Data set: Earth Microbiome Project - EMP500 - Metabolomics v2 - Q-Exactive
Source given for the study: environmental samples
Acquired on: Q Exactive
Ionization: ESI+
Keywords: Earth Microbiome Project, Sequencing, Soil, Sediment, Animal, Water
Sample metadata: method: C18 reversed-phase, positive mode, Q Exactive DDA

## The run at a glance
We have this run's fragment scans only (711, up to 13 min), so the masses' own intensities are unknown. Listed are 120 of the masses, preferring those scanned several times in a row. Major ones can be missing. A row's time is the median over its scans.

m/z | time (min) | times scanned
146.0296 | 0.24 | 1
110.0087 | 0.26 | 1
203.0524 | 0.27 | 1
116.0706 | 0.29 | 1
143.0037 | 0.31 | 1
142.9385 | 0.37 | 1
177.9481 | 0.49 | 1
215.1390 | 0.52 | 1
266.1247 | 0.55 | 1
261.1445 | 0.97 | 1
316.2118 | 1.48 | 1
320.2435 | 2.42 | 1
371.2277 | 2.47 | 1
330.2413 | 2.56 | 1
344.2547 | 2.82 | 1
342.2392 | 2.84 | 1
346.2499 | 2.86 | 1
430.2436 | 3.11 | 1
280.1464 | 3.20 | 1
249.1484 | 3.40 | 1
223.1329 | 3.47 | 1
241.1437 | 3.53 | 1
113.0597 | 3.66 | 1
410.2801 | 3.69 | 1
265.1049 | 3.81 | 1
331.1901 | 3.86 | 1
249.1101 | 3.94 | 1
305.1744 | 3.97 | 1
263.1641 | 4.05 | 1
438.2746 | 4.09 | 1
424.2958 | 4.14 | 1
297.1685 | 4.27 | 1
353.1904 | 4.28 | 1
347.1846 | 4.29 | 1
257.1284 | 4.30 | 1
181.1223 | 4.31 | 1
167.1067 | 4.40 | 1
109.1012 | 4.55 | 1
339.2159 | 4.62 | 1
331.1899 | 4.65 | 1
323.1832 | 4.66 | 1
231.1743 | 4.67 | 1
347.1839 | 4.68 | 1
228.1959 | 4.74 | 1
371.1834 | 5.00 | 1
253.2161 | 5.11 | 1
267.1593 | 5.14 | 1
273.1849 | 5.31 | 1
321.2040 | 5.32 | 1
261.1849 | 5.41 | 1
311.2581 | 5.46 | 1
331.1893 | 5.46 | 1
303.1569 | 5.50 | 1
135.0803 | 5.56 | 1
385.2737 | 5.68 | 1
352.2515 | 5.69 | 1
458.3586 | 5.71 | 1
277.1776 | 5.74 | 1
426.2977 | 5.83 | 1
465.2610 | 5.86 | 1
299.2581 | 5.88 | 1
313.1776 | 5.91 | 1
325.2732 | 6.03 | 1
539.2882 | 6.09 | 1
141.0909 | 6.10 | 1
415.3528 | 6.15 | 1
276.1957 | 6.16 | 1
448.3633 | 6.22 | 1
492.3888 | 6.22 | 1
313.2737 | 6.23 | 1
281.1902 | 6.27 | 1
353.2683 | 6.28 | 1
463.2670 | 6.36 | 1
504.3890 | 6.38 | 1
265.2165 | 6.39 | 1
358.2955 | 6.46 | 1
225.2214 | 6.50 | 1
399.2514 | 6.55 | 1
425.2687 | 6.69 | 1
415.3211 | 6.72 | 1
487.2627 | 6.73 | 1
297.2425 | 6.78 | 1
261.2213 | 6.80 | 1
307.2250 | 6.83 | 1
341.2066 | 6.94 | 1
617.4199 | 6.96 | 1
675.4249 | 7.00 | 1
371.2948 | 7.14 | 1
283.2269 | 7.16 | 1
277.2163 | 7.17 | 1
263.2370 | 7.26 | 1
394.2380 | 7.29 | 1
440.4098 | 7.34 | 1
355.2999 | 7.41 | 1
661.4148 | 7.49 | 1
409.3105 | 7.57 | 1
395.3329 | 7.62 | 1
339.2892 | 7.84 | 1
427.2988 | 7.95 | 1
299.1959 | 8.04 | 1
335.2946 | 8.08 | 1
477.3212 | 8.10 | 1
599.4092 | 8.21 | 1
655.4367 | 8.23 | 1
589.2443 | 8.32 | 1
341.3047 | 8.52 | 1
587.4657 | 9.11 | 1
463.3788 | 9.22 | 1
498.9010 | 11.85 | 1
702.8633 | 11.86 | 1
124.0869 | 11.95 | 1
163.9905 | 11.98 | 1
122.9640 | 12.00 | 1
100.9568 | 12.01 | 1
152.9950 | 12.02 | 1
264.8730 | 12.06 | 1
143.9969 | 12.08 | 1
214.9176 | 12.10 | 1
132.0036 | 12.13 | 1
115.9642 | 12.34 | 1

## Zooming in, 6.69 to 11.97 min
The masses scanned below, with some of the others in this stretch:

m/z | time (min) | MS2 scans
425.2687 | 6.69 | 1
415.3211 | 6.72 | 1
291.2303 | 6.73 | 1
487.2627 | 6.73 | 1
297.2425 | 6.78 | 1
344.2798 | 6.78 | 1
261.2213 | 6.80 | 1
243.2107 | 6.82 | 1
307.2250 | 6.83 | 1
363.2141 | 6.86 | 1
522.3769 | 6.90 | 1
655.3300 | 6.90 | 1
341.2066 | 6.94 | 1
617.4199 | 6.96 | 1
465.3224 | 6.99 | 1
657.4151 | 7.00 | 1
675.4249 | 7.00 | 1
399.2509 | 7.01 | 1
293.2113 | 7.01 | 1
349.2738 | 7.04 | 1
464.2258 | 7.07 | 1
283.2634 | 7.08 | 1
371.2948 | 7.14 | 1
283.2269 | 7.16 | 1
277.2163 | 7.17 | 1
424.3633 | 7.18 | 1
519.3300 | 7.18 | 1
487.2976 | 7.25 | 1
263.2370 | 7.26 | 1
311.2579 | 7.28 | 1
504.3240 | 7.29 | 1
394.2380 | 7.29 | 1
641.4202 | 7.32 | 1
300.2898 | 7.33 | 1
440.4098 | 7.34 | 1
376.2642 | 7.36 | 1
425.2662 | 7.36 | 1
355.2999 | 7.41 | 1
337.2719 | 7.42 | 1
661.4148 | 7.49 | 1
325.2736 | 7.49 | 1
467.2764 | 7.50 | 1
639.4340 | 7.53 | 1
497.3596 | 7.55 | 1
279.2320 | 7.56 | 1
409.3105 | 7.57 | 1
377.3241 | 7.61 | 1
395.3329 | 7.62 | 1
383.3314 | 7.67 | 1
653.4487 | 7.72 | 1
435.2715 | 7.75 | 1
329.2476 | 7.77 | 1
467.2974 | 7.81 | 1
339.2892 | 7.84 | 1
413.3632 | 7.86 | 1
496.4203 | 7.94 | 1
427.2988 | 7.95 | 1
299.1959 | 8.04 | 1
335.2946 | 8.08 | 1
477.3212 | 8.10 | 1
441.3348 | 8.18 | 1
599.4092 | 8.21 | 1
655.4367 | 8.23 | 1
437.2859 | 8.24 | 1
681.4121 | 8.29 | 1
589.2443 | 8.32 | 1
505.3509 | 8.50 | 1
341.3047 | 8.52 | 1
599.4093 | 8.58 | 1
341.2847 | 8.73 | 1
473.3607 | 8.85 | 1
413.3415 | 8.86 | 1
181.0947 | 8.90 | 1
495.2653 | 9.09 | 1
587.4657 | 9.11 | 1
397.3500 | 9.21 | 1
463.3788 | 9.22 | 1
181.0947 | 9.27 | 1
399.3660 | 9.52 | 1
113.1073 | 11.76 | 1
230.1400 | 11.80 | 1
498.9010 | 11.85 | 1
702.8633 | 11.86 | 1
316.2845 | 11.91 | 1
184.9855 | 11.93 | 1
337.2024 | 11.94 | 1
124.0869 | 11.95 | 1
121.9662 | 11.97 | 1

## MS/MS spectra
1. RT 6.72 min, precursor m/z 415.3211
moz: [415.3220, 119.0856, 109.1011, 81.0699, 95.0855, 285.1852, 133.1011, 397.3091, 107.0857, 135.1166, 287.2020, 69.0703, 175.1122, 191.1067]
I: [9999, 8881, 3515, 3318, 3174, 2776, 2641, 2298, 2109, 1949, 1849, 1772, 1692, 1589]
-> Level 3: related to the [M+H]+ ion of 7-Oxocholesterol, CC(C)CCCC(C)C1CCC2C3C(=O)C=C4CC(O)CCC4(C)C3CCC12C, with +O -H2 (+13.9793 Da). So [M+H]+ of C27H42O3. The formula is firmer than the structure.

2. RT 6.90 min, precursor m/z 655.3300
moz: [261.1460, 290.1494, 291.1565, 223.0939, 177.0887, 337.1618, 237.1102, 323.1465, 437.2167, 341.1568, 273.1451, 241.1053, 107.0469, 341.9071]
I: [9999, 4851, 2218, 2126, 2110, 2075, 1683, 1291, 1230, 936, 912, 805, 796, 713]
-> C31H52NaO13+; most likely C31H52O13 as [M+Na]+. No structure assigned. This ion alone may not settle the call.

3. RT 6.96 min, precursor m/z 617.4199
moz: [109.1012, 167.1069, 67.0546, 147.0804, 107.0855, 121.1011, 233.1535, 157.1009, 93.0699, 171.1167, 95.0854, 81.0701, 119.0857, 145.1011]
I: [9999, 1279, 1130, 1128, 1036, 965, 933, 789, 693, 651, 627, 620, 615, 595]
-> C40H57O5+; most likely C40H56O5 as [M+H]+. No structure assigned. Class: Prenol lipids.
Possible structures for C40H56O5 [M+H]+ (probability):
- Fucoxanthinol, CC(C=C=C1C(C)(C)CC(O)CC1(C)O)=CC=CC(C)=CC=CC=C(C)C=CC=C(C)C(=O)CC12OC1(C)CC(O)CC2(C)C 0.44
- Allenicmytiloxanthin, CC(C=C=C1C(C)(C)CC(O)CC1(C)O)=CC=CC(C)=CC=CC=C(C)C=CC=C(C)C(O)=CC(=O)C1(C)CC(O)CC1(C)C 0.05
- CC(C=CC=C(C)C=CC12OC1(C)CC(O)CC2(C)C)=CC=CC=C(C)C=CC=C(C=C=C1C(C)(C)CC(O)CC1(C)O)CO 0.05
- none of these 0.46

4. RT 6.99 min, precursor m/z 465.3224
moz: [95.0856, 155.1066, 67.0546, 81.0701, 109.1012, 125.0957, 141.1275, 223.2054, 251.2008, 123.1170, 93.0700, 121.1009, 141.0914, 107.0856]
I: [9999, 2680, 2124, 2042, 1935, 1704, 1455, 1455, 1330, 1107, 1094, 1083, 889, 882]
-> Best ion formula, uncertain: C27H45O6+. This scan alone may not settle the call.

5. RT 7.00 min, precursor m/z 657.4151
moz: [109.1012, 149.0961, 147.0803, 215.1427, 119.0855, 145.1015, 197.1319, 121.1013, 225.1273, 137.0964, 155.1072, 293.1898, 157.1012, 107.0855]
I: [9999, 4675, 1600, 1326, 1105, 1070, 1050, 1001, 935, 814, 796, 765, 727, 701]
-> Assigned ions: 149.0961 C10H13O+, 147.0803 C10H11O+, 109.1012 C8H13+. The ion is C42H57O6+. Class: Prenol lipids.
Possible structures (probability):
- CC(=O)OC1CC(C)(C)C(=C=CC(=CC=CC(C)=CC=CC=C(C)C=CC=C(C)C(=O)CC23OC2(C)CC(O)CC3(C)C)CO)C(C)(O)C1 as [M+H-H2O]+ 0.23
- CC(=O)OC1CC(C)(C)C(=C=CC(C)=CC=CC(C)=CC=CC=C(C)C=CC=C(C#CC23OC2(C)CC(O)CC3(C)C)CO)C(C)(O)C1 as [M+H]+ 0.04
- none of these 0.73

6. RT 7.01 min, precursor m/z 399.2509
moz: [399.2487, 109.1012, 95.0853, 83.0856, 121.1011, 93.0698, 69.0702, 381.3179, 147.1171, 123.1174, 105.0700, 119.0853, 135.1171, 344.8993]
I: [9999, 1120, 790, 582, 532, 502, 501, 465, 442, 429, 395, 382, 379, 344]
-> The ion is C23H36NaO4+. This ion alone may not settle the call.

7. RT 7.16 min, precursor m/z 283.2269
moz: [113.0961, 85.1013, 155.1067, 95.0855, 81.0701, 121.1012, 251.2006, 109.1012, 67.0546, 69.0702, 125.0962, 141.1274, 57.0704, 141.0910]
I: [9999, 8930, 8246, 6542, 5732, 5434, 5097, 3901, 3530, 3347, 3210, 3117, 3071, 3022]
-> Tentatively the lipid FA 16:2;O methyl ester (C17H30O3, [M+H]+).

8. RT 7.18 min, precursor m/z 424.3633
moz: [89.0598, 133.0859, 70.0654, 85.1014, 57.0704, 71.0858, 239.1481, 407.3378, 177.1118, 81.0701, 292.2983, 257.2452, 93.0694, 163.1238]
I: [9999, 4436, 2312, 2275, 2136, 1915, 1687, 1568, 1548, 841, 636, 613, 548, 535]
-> The ion is C22H50NO6+. Class: Organooxygen compounds.

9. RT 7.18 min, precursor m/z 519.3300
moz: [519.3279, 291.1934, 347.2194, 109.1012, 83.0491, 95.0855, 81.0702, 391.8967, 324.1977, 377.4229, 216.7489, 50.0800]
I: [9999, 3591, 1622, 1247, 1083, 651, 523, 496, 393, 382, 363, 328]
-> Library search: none. Candidate ion formulas, none certain: C28H48NaO7+, score 0.10. By mass alone: 109.1012 C8H13+, 95.0855 C7H11+, 83.0491 C5H7O+, 81.0702 C6H9+.

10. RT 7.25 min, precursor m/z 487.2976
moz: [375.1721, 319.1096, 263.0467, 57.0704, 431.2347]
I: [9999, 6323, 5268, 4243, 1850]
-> Tentatively CC(C)(C)c1cc2c(c(C(C)(C)C)c1)OP(=O)(O)Oc1c(cc(C(C)(C)C)cc1C(C)(C)C)C2 (C29H43O4P, [M+H]+). Class: Organic phosphoric acids and derivatives.
Possible structures for C29H43O4P [M+H]+ (probability):
- CC(C)(C)c1cc2c(c(C(C)(C)C)c1)OP(=O)(O)Oc1c(cc(C(C)(C)C)cc1C(C)(C)C)C2 0.53
- CC(C)(C)c1ccc2c(C(C)(C)C)c1Cc1c(C(C)(C)C)ccc(c1C(C)(C)C)OP(=O)(O)O2 0.04
- COP1(=O)Oc2c(cc(C(C)(C)C)cc2C(C)(C)C)-c2cc(C(C)(C)C)cc(C(C)(C)C)c2O1 0.04
- CC(C)(C)c1cc2c(c(C(C)(C)C)c1)Cc1c(cc(C(C)(C)C)cc1C(C)(C)C)OP(=O)(O)O2 0.04
- none of these 0.35

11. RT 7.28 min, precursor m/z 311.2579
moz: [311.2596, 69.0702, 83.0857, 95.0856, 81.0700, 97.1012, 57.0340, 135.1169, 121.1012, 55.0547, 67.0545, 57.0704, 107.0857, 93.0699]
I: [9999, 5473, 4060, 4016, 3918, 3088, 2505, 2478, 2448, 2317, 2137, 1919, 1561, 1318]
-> Tentatively the lipid MG 16:1 (C19H36O4, [M+H-H2O]+).

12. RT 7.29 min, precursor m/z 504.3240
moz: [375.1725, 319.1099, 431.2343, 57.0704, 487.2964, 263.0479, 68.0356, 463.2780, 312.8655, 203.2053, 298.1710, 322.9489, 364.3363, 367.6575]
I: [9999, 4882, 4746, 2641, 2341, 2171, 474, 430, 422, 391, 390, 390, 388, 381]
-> Comes out with scan 10, and the two masses fit one molecule, C29H43O4P, as [M+H]+ there and [M+NH4]+ here. Assigned product ions: 431.2343 C25H36O4P+, 375.1725 C21H28O4P+, 319.1099 C17H20O4P+, 57.0704 C4H9+. Tentatively CC(C)(C)c1cc2c(c(C(C)(C)C)c1)OP(=O)(O)Oc1c(cc(C(C)(C)C)cc1C(C)(C)C)C2 (C29H43O4P, [M+NH4]+).
Possible structures for C29H43O4P [M+NH4]+ (probability):
- CC(C)(C)c1cc2c(c(C(C)(C)C)c1)OP(=O)(O)Oc1c(cc(C(C)(C)C)cc1C(C)(C)C)C2 0.62
- none of these 0.38

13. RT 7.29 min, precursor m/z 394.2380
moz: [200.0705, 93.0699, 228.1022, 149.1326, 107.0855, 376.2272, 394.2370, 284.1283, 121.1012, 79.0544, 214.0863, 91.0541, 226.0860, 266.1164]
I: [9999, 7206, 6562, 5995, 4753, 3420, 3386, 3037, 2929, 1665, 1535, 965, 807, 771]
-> The ion is C25H32NO3+.

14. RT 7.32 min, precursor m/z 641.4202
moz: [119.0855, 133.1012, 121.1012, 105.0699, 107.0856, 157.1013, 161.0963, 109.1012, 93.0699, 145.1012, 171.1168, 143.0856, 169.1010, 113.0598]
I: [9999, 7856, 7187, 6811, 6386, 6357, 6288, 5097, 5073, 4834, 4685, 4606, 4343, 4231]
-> Peaks explained: 133.1012 C10H13+, 119.0855 C9H11+, 105.0699 C8H9+. The ion is C42H57O5+.

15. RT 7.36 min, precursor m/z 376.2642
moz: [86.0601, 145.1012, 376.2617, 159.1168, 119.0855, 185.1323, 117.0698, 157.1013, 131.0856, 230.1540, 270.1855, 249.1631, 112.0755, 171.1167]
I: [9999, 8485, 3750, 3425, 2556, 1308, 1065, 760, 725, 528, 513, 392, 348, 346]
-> Assigned ions: 185.1323 C14H17+, 159.1168 C12H15+, 145.1012 C11H13+, 119.0855 C9H11+, 117.0698 C9H9+, 86.0601 C4H8NO+. Best ion formula, uncertain: C26H34NO+.

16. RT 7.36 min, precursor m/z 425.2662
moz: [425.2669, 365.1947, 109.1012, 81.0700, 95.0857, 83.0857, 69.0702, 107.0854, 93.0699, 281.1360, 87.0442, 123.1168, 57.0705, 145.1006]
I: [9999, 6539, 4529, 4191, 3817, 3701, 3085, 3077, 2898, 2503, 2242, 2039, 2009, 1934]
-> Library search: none. No formula scored well. By mass alone: 109.1012 C8H13+, 95.0857 C7H11+, 83.0857 C6H11+, 81.0700 C6H9+, 69.0702 C5H9+.

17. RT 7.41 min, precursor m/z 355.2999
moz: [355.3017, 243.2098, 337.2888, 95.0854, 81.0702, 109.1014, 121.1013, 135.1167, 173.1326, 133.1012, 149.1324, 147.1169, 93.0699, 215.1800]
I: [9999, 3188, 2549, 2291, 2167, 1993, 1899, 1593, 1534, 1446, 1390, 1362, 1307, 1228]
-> Assigned product ions: 337.2888 C25H37+, 95.0854 C7H11+. The ion is C25H39O+. Class: Steroids and steroid derivatives.
Possible structures for C25H42O3 [M+H-2H2O]+ (probability):
- CC(=O)CCC(C)C1CCC2C3C(O)CC4CC(O)CCC4(C)C3CCC12C 0.08
- CC(=O)CCC(C)C1CCC2C3CCC4CC(O)CCC4(C)C3CC(O)C12C (in silico) 0.07
- CC(CO)CCC1CC2C(CC3C2CCC2C3CCC3CC(O)CCC32C)O1 0.06
- CC(=O)CCC(C)C1CCC2C3CC(O)C4CC(O)CCC4(C)C3CCC12C 0.03
- none of these 0.76

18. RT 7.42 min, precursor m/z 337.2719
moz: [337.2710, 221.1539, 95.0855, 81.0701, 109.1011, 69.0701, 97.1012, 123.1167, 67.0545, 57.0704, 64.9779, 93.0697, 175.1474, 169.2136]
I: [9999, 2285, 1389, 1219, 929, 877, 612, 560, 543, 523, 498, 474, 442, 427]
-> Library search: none. No formula scored well. By mass alone: 109.1011 C8H13+, 97.1012 C7H13+, 95.0855 C7H11+, 81.0701 C6H9+, 69.0701 C5H9+.

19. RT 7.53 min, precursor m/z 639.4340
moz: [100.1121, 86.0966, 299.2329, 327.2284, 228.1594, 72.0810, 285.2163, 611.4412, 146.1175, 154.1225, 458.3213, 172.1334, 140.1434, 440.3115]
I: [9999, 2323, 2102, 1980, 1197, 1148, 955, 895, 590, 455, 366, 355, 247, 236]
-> C33H59N4O8+; most likely C33H58N4O8 as [M+H]+. No structure assigned. Class: Peptidomimetics.

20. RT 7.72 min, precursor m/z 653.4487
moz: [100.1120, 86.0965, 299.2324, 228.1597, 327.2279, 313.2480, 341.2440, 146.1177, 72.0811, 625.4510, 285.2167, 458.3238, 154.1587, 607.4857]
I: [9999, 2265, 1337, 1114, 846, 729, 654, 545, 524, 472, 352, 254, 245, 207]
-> Fragment formulas: 327.2279 C17H31N2O4+, 313.2480 C17H33N2O3+, 299.2324 C16H31N2O3+, 228.1597 C12H22NO3+, 100.1120 C6H14N+, 86.0965 C5H12N+. C34H61N4O8+; most likely C34H60N4O8 as [M+H]+. No structure assigned. Class: Peptidomimetics.
Possible structures for C34H60N4O8 [M+H]+ (probability):
- CC(C)CC1NC(=O)C(C(C)C)NC(=O)C(C(C)C)OC(=O)C(CC(C)C)N(C)C(=O)C(C(C)C)NC(=O)C(CC(C)C)OC1=O 0.10
- Sporidesmolide II, CCC(C)C1N=C(O)C(C(C)C)OC(=O)C(CC(C)C)N(C)C(=O)C(C(C)C)N=C(O)C(C(C)C)OC(=O)C(CC(C)C)N=C1O 0.08
- none of these 0.82

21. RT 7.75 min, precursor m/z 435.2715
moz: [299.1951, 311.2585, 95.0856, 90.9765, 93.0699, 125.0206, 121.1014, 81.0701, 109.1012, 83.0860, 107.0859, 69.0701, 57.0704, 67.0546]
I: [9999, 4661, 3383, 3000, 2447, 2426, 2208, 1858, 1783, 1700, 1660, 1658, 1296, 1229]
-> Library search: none. No formula scored well. By mass alone: 109.1012 C8H13+, 95.0856 C7H11+, 93.0699 C7H9+, 83.0860 C6H11+, 81.0701 C6H9+.

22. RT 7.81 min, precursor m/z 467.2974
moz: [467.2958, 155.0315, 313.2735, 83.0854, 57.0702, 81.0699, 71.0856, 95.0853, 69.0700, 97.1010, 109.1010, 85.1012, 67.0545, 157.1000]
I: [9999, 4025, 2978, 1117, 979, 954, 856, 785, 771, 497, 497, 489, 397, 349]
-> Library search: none. Candidate ion formulas, none certain: C24H44NaO7+, score 0.25. By mass alone: 95.0853 C7H11+, 83.0854 C6H11+, 81.0699 C6H9+, 71.0856 C5H11+, 57.0702 C4H9+.

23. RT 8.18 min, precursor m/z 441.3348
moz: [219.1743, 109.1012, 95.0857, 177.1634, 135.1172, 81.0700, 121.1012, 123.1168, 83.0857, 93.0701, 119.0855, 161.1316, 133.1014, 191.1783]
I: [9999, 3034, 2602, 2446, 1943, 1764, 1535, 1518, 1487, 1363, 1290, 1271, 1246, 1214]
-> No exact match. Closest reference: Beta-Boswellic acid, CC1CCC2(C)CCC3(C)C(=CCC4C5(C)CCC(O)C(C)(C(=O)O)C5CCC43C)C2C1C ([M+H-H2O]+ 439.3571), shifted by +1.9793 (+O -CH2). That gives C29H45O3+. Treat the relationship as a lead only.

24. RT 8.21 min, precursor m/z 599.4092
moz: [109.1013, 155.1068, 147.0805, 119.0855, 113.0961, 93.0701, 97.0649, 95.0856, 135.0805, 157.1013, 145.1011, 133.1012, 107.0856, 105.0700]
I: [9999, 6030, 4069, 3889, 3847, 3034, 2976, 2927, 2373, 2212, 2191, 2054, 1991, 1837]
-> The ion is C40H55O4+. Class: Prenol lipids.

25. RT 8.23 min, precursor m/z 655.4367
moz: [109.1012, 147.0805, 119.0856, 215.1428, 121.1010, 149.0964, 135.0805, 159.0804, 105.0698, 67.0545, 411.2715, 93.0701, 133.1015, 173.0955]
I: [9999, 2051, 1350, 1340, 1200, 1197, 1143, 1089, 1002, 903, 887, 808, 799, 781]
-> Best ion formula, uncertain: C40H60FO6+.
Possible structures for C40H59FO6 [M+H]+ (probability):
- CCCCCC=CCC=CCCCCCCCC(=O)OCC(=O)C1(O)C(C)CC2C3CCC4=CC(=O)C=CC4(C)C3(F)C(O)CC21C 0.44
- none of these 0.56

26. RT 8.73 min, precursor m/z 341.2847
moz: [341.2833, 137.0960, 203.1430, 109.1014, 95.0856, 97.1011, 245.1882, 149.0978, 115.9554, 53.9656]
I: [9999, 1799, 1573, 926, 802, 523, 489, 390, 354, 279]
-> Assigned product ions: 203.1430 C14H19O+, 137.0960 C9H13O+. Best ion formula, uncertain: C24H37O+.
Possible structures for C24H36O [M+H]+ (probability):
- CC(=O)C1=CCC2(C)C3CCC4C(C)(C)CCCC4(C)C3=CCC12C (in silico) 0.06
- CC1=CC2C3C(C)(C)C3(C)C(C)C(C)C2(C)C2C=C(C)C(=O)C2(C)C1 0.05
- CC1(C)CCCC2(C)C3CCC4(C)C5COCC5=CCC4C3=CCC12 (in silico) 0.03
- none of these 0.86

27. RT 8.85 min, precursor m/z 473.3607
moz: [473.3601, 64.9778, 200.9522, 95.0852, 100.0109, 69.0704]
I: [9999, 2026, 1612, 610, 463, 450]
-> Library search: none. No formula scored well. By mass alone: 95.0852 C7H11+, 69.0704 C5H9+.

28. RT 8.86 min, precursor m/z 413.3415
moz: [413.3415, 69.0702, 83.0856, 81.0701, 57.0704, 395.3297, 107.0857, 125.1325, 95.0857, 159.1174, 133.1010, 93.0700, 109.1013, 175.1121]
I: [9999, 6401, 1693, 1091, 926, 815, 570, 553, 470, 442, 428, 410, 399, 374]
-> Assigned ions: 125.1325 C9H17+, 107.0857 C8H11+, 83.0856 C6H11+, 81.0701 C6H9+, 69.0702 C5H9+, 57.0704 C4H9+. C28H45O2+; most likely C28H44O2 as [M+H]+. No structure assigned.
Possible structures for C28H44O2 [M+H]+ (probability):
- 1alpha-hydroxyvitamin D2, C=C1C(=CC=C2CCCC3(C)C2CCC3C(C)C=CC(C)C(C)C)CC(O)CC1O 0.07
- 5,6-Epoxyergosterol, CC(C)C(C)C=CC(C)C1CCC2C3=CC4OC45CC(O)CCC5(C)C3CCC21C 0.05
- none of these 0.88

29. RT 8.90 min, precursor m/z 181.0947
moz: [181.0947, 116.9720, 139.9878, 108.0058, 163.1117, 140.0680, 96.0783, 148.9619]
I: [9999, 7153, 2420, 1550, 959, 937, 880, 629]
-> Best ion formula, uncertain: C7H14N2NaO2+.

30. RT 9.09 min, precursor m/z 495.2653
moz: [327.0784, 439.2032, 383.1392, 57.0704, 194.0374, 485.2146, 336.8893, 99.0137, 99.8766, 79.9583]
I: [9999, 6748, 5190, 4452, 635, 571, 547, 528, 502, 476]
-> C30H40O4P+; most likely C30H39O4P as [M+H]+. No structure assigned.
Possible structures for C30H39O4P [M+H]+ (probability):
- tris(4-tert-butylphenyl) phosphate, CC(C)(C)c1ccc(OP(=O)(Oc2ccc(C(C)(C)C)cc2)Oc2ccc(C(C)(C)C)cc2)cc1 0.23
- Tris(tert-butylphenyl) phosphate, CC(C)(C)c1ccccc1OP(=O)(Oc1ccccc1C(C)(C)C)Oc1ccccc1C(C)(C)C 0.08
- none of these 0.69

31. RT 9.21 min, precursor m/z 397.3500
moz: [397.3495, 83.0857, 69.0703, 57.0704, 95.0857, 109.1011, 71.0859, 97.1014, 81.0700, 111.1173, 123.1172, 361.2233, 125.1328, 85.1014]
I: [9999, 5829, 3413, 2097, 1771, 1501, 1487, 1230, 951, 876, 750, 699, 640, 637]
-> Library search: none. Candidate ion formulas, none certain: C25H49OS+, score 0.54. By mass alone: 109.1011 C8H13+, 95.0857 C7H11+, 83.0857 C6H11+, 69.0703 C5H9+, 57.0704 C4H9+.

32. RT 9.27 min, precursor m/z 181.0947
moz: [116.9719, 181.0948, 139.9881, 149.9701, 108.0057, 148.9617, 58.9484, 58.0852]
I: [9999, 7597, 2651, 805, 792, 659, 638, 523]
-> Best ion formula, uncertain: C7H14N2NaO2+. Some main peaks are unassigned, so the spectrum may be mixed.

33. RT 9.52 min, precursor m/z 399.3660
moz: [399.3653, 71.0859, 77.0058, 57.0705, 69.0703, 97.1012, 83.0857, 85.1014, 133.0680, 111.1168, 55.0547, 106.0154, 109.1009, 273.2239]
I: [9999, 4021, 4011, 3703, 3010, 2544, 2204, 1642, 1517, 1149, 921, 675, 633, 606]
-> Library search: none. No formula scored well. By mass alone: 97.1012 C7H13+, 85.1014 C6H13+, 83.0857 C6H11+, 71.0859 C5H11+, 69.0703 C5H9+.

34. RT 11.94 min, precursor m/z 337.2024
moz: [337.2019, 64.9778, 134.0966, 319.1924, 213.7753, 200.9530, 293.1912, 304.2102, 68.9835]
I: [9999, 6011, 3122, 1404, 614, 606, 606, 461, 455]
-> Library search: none. No formula scored well. Neutral losses: H2O to 319.1924. By mass alone: 134.0966 C9H12N+.

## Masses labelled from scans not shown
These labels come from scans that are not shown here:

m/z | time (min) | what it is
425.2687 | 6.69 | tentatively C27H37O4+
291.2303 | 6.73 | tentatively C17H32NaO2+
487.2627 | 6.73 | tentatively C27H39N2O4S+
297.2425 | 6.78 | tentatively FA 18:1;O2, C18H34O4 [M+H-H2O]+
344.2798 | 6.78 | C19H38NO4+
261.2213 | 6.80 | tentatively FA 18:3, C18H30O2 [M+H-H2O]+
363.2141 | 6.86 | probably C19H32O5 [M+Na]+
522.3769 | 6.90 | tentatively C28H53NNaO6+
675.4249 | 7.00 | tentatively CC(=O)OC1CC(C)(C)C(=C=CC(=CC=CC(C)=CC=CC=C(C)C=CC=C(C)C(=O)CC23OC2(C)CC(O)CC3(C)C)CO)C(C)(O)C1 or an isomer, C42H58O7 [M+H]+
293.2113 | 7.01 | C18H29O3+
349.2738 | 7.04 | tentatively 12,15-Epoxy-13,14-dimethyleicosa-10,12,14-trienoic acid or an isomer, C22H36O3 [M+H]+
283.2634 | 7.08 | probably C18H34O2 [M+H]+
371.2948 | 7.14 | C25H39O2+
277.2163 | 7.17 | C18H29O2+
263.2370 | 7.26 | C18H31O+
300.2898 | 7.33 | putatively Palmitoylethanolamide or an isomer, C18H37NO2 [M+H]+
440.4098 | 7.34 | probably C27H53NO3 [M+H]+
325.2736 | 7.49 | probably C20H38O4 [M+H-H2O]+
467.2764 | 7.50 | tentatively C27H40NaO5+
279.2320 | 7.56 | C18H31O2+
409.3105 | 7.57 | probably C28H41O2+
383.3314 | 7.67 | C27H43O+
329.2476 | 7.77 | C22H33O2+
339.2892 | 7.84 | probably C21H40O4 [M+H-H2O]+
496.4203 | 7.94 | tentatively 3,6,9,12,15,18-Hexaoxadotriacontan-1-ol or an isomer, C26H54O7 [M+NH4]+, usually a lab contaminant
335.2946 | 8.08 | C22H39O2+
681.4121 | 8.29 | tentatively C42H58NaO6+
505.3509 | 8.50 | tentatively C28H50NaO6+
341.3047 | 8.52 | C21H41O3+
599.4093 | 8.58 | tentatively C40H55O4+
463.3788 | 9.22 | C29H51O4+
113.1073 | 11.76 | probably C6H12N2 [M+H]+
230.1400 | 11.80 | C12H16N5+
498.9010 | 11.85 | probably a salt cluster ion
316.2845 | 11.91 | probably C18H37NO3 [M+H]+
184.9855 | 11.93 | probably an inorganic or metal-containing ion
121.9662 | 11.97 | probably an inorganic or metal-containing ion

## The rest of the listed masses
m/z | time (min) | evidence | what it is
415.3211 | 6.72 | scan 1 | probably C27H42O3 [M+H]+
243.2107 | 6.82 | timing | probably [M+H-2H2O]+ of the molecule that gives 261.2213 (tentatively FA 18:3)
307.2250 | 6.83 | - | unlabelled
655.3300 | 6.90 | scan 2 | probably C31H52O13 [M+Na]+
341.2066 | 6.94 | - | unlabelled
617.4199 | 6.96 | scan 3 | probably C40H56O5 [M+H]+
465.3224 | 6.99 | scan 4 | tentatively C27H45O6+
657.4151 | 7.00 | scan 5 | C42H57O6+
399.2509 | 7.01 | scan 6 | probably C23H36NaO4+
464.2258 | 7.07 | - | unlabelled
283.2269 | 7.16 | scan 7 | tentatively FA 16:2;O methyl ester, C17H30O3 [M+H]+
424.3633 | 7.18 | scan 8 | C22H50NO6+
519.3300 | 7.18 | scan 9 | unlabelled
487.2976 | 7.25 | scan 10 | tentatively CC(C)(C)c1cc2c(c(C(C)(C)C)c1)OP(=O)(O)Oc1c(cc(C(C)(C)C)cc1C(C)(C)C)C2, C29H43O4P [M+H]+, usually a lab contaminant
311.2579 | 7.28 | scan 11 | tentatively MG 16:1, C19H36O4 [M+H-H2O]+
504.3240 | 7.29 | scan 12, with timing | probably [M+NH4]+ of the molecule that gives 487.2976 (C29H43O4P), usually a lab contaminant
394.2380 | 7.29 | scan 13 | C25H32NO3+
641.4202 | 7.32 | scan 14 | C42H57O5+
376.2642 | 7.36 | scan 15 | tentatively C26H34NO+
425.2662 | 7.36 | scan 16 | unlabelled
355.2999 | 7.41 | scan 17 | C25H39O+
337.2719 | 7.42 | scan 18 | unlabelled
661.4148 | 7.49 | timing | probably [M+Na]+ of the molecule that gives 639.4340 (C33H58N4O8)
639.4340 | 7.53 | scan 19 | probably C33H58N4O8 [M+H]+
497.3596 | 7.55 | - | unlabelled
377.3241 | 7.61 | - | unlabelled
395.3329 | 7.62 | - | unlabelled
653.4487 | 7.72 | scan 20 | probably C34H60N4O8 [M+H]+
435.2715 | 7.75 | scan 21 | unlabelled
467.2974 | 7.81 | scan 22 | unlabelled
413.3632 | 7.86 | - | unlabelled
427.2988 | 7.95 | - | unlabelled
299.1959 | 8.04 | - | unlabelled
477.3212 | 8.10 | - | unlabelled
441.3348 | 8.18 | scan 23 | C29H45O3+
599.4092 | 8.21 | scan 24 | C40H55O4+
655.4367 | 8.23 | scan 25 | tentatively C40H60FO6+
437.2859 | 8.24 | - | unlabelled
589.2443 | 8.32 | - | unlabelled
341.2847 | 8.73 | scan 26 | tentatively C24H37O+
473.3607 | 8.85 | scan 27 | unlabelled
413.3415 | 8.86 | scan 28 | probably C28H44O2 [M+H]+
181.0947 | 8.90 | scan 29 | tentatively C7H14N2NaO2+
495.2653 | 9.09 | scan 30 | probably C30H39O4P [M+H]+
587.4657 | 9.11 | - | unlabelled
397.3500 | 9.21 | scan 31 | unlabelled
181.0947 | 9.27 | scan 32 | tentatively C7H14N2NaO2+ (the spectrum may be mixed)
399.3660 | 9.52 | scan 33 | unlabelled
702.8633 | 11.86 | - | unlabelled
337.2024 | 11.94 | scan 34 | unlabelled
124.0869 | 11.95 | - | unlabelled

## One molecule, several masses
- At 6.80 min, 2 masses probably come from one molecule, tentatively FA 18:3 (C18H30O2): 261.2213 [M+H-H2O]+ and 243.2107 [M+H-2H2O]+.
- At 7.25 min, 2 masses probably come from one molecule, tentatively CC(C)(C)c1cc2c(c(C(C)(C)C)c1)OP(=O)(O)Oc1c(cc(C(C)(C)C)cc1C(C)(C)C)C2 (C29H43O4P), usually a lab contaminant: 487.2976 [M+H]+ and 504.3240 [M+NH4]+.
- At 7.53 min, 2 masses probably come from one molecule, C33H58N4O8: 639.4340 [M+H]+ and 661.4148 [M+Na]+.